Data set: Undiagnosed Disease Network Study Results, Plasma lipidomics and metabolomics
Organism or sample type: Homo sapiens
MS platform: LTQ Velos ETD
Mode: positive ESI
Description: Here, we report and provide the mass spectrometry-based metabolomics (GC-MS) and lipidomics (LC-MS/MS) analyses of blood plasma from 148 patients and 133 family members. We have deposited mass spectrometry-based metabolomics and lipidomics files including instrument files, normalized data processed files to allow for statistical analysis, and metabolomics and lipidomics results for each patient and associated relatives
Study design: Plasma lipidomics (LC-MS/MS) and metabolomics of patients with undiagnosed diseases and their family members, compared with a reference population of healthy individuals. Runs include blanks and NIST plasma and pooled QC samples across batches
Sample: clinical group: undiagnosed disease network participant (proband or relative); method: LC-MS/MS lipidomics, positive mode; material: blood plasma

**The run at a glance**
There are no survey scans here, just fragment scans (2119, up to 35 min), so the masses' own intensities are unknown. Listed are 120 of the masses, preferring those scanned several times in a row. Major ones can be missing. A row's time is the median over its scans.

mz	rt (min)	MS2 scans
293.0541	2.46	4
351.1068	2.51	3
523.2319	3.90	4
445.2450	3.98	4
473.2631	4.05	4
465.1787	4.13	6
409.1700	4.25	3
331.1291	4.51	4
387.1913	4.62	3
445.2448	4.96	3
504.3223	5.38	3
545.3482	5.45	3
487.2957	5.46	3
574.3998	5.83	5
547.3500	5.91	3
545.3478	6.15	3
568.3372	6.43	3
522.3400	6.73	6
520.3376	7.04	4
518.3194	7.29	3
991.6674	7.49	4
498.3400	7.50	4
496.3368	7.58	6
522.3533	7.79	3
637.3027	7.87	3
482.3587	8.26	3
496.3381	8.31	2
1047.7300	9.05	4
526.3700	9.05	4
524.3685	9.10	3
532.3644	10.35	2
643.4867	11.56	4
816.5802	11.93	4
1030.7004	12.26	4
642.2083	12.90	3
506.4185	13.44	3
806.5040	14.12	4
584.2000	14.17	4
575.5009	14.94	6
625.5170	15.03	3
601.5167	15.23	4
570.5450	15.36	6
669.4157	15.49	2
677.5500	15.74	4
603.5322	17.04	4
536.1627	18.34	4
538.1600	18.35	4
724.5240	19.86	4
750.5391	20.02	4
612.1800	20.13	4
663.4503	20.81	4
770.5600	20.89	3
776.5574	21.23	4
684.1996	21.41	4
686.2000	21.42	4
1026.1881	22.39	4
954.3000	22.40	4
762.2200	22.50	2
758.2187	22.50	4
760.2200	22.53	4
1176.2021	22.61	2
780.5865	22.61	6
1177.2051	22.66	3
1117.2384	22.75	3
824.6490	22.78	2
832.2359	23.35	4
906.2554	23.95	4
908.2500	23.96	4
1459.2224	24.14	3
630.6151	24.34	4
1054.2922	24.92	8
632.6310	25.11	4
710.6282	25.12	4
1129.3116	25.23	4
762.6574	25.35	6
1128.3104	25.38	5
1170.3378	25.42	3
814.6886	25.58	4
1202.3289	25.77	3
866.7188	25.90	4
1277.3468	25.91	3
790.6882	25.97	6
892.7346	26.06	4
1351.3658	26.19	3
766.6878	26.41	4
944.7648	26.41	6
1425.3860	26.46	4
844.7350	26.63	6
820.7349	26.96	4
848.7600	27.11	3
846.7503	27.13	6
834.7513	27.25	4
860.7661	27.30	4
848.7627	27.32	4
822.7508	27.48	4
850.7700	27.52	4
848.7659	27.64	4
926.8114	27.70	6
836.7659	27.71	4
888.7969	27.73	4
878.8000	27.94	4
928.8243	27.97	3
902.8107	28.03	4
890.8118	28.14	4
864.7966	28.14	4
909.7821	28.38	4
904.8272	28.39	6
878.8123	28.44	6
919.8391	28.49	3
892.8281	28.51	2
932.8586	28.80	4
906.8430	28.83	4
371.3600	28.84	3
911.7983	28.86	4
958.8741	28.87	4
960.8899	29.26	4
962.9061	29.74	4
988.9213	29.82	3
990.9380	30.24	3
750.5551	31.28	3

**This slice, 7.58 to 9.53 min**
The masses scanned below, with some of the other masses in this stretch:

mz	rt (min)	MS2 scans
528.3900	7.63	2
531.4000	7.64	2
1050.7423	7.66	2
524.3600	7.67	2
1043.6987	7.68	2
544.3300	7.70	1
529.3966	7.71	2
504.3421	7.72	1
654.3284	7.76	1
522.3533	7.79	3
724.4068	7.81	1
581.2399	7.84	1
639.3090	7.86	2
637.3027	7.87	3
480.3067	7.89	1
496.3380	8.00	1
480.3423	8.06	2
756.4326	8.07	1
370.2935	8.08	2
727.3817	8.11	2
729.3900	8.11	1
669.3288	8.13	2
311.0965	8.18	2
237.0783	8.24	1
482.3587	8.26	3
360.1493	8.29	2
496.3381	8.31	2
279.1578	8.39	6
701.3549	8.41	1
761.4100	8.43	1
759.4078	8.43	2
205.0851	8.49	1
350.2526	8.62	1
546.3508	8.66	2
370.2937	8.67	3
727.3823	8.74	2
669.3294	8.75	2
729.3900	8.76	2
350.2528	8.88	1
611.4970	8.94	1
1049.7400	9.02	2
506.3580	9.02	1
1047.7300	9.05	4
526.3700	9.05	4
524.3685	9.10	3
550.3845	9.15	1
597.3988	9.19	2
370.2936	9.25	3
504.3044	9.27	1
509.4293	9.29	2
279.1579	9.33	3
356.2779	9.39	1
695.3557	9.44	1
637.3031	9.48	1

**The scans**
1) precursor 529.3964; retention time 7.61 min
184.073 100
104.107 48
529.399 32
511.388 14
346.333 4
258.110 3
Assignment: Mass differences fit H2O to 511.388. Small ions: 104.107 C5H14NO+. Often a marker: 104.107 (choline); isomers are possible. Tentative formulas, best first: C25H58N2O7P+ 0.33.

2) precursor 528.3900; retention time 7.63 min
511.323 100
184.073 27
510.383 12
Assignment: Tentative composition C29H54NO7+. This scan alone may not settle the call. Some main peaks are unassigned, so the spectrum may be mixed.

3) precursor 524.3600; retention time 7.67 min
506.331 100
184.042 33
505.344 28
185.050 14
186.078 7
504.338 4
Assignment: Composition C26H53NO7P+; not identified further. The selected precursor is its M+2 isotope peak.

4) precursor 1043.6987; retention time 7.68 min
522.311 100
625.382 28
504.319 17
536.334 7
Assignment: Composition C52H105N2O14P2+; not identified further. This scan alone may not settle the call. Some main peaks are unassigned, so the spectrum may be mixed.

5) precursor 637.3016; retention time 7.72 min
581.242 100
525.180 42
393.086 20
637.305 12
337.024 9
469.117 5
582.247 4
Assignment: Mass differences fit C4H8 to 581.242. Tentative formulas, best first: C27H50NaO15+ 0.62. Top candidate: [M+Na]+ of C27H50O15. Assuming C27H50NaO15+: fragment formulas: 581.242 C23H42NaO15+, 525.180 C19H34NaO15+, 469.117 C15H26NaO15+, 393.086 C11H21O15+.

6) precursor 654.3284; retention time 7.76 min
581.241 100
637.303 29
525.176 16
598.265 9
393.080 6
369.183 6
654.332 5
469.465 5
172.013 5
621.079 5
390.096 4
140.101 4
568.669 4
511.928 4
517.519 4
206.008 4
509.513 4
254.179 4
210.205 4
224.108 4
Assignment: Tentative composition C33H54NO8P2+. Confidence 0.58.
Structure candidates for C33H50O8P2 [M+NH4]+, most likely first: CC(C)(C)c1ccc(OP2(=O)OCC3(CO2)COP(=O)(Oc2ccc(C(C)(C)C)cc2C(C)(C)C)OC3)c(C(C)(C)C)c1: 0.33; not listed: 0.67
Annotated peaks: 654.332 C33H54NO8P2+ precursor; 637.303 C33H51O8P2+ (loss of NH3); 598.265 C29H46NO8P2+ (loss of C4H8); 581.241 C29H43O8P2+ (loss of C4H11N)

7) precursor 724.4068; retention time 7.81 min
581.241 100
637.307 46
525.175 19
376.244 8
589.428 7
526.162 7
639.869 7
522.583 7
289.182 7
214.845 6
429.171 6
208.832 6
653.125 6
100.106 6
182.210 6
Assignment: Tentative formulas, best first: C34H62NO15+ 0.39.

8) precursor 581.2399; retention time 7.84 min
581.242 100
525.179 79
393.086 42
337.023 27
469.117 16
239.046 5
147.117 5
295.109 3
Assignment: Mass differences fit C4H8 to 525.179. Small ions: 147.117 C11H15+.

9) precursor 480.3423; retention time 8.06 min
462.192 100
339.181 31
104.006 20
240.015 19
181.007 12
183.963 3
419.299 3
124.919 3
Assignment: Composition C24H51NO6P+; not identified further. This scan alone may not settle the call. Some main peaks are unassigned, so the spectrum may be mixed.

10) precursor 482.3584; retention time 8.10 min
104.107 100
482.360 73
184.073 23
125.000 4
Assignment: Probably LPC O-16:0, C24H52NO6P, as [M+H]+. Confidence 0.84.
Annotated peaks: 482.360 C24H53NO6P+ precursor; 184.073 C5H15NO4P+; 125.000 C2H6O4P+; 104.107 C5H14NO+

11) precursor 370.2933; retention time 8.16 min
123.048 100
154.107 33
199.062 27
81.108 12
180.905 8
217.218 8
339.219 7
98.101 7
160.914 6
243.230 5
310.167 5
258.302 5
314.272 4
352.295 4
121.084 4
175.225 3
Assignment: Tentative composition C21H40NO4+. This scan alone may not settle the call. Some main peaks are unassigned, so the spectrum may be mixed.

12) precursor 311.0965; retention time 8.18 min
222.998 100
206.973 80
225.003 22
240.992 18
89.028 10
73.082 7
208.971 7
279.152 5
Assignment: Likely siloxane background ion. This scan alone may not settle the call. Confidence 0.93.

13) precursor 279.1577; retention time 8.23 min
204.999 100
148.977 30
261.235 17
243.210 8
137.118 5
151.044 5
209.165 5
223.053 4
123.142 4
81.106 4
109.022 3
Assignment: Composition C16H23O4+; not identified further. This scan alone may not settle the call. Some main peaks are unassigned, so the spectrum may be mixed.

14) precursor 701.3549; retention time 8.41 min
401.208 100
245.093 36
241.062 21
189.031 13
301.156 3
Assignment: Tentative composition C35H59O10P2+. Confidence 0.75.
Annotated peaks: 401.208 C20H34O6P+; 245.093 C11H18O4P+; 241.062 C11H14O4P+; 189.031 C7H10O4P+

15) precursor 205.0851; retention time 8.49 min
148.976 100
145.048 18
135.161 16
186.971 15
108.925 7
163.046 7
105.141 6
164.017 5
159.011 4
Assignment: Tentative composition C12H13O3+. This scan alone may not settle the call. Some main peaks are unassigned, so the spectrum may be mixed.

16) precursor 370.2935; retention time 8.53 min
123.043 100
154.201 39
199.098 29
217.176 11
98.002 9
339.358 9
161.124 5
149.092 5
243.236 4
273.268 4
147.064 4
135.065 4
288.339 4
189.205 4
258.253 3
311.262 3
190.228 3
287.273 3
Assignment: Tentative composition C21H40NO4+. Confidence 0.85.
Annotated peaks: 123.043 C7H7O2+

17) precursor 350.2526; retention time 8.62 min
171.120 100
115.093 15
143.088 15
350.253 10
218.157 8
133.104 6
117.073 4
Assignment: Tentative formulas, best first: C18H40NOS2+ 0.16.

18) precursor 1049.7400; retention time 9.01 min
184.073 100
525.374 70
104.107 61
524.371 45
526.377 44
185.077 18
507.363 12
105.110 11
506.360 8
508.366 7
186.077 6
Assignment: Tentative composition C52H109N2O14P2+. The selected precursor is its M+2 isotope peak.

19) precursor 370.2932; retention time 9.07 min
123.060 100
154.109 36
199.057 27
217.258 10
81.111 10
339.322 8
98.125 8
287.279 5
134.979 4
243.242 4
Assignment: Tentative composition C21H40NO4+. This scan alone may not settle the call. Some main peaks are unassigned, so the spectrum may be mixed.

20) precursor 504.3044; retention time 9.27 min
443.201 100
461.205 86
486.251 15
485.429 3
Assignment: Tentative composition C23H48NNaO7P+. This scan alone may not settle the call. Some main peaks are unassigned, so the spectrum may be mixed.

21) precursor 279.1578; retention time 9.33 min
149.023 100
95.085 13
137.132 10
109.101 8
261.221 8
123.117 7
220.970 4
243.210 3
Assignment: Likely formula C16H22O4 ([M+H]+, ion C16H23O4+). Confidence 0.98. Likely class: Benzene and substituted derivatives.
Annotated peaks: 149.023 C8H5O3+; 137.132 C10H17+; 123.117 C9H15+; 109.101 C8H13+; 95.085 C7H11+

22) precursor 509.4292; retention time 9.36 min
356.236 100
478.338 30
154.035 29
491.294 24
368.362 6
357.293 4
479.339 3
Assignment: Tentative composition C30H57N2O4+. This scan alone may not settle the call. Some main peaks are unassigned, so the spectrum may be mixed.

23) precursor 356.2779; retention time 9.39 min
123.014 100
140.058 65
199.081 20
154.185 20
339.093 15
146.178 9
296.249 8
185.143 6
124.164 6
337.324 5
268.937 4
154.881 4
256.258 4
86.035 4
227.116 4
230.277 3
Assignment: Tentative composition C20H38NO4+. This scan alone may not settle the call. Some main peaks are unassigned, so the spectrum may be mixed.

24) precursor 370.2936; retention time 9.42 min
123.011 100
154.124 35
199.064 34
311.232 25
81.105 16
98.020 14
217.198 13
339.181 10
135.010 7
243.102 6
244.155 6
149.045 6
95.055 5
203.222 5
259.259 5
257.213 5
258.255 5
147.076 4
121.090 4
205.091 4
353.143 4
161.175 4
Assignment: Tentative composition C21H40NO4+.

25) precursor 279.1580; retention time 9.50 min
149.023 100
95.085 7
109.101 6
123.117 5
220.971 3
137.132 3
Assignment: [M+H]+ of C16H22O4; a weak lead is Dibutyl phthalate, CCCCOC(=O)c1ccccc1C(=O)OCCCC or something close to it. Confidence 0.51. Likely class: Benzene and substituted derivatives.
Annotated peaks: 149.023 C8H5O3+; 123.117 C9H15+; 109.101 C8H13+; 95.085 C7H11+

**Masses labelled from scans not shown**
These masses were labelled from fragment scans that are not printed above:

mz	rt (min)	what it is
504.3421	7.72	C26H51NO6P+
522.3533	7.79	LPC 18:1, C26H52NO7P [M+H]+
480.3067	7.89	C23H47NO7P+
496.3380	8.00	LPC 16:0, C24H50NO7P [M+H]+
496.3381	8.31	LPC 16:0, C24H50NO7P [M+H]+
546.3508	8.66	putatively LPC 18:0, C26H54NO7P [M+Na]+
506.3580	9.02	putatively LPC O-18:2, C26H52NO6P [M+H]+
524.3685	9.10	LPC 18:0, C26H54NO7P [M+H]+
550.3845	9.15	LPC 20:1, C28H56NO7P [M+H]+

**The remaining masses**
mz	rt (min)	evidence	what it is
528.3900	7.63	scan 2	tentatively C29H54NO7+ (the spectrum may be mixed)
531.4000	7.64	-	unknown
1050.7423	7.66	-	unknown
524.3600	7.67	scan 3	perhaps an isotope peak of C26H53NO7P+
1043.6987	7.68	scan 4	probably C52H105N2O14P2+ (the spectrum may be mixed)
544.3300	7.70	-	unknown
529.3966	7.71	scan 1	unknown
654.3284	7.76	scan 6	tentatively C33H54NO8P2+
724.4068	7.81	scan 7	unknown
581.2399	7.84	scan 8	unknown
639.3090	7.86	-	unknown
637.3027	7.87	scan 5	unknown
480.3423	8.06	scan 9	probably C24H51NO6P+ (the spectrum may be mixed)
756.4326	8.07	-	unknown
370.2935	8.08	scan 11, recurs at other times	tentatively C21H40NO4+ (the spectrum may be mixed) (perhaps background, or a peak's tail)
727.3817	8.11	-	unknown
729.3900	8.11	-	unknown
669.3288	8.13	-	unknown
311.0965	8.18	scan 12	probably a siloxane background ion
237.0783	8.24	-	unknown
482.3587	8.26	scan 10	likely LPC O-16:0, C24H52NO6P [M+H]+
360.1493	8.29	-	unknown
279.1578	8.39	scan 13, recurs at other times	probably C16H23O4+ (the spectrum may be mixed) (perhaps background, or a peak's tail)
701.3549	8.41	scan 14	tentatively C35H59O10P2+
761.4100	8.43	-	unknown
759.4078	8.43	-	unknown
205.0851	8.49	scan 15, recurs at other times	tentatively C12H13O3+ (the spectrum may be mixed) (perhaps background, or a peak's tail)
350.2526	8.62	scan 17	unknown
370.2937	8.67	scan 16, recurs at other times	tentatively C21H40NO4+ (perhaps background, or a peak's tail)
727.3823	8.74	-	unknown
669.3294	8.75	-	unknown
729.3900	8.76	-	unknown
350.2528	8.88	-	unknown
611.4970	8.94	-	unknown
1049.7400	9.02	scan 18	perhaps an isotope peak of C52H109N2O14P2+
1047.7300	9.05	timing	probably [2M+H]+ of the molecule that gives 524.3685 (LPC 18:0)
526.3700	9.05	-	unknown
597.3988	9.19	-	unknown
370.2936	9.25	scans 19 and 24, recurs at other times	tentatively C21H40NO4+ (the spectrum may be mixed) (perhaps background, or a peak's tail)
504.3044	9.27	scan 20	tentatively C23H48NNaO7P+ (the spectrum may be mixed)
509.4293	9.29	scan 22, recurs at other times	tentatively C30H57N2O4+ (the spectrum may be mixed) (perhaps background, or a peak's tail)
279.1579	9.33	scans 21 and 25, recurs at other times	tentatively Dibutyl phthalate or an isomer, C16H22O4 [M+H]+, usually a lab contaminant (perhaps background, or a peak's tail)
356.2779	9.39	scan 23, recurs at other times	tentatively C20H38NO4+ (the spectrum may be mixed) (perhaps background, or a peak's tail)
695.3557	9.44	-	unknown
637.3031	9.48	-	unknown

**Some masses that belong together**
- At 9.10 min, 2 masses probably come from one molecule, LPC 18:0 (C26H54NO7P): 524.3685 [M+H]+ and 1047.7300 [2M+H]+.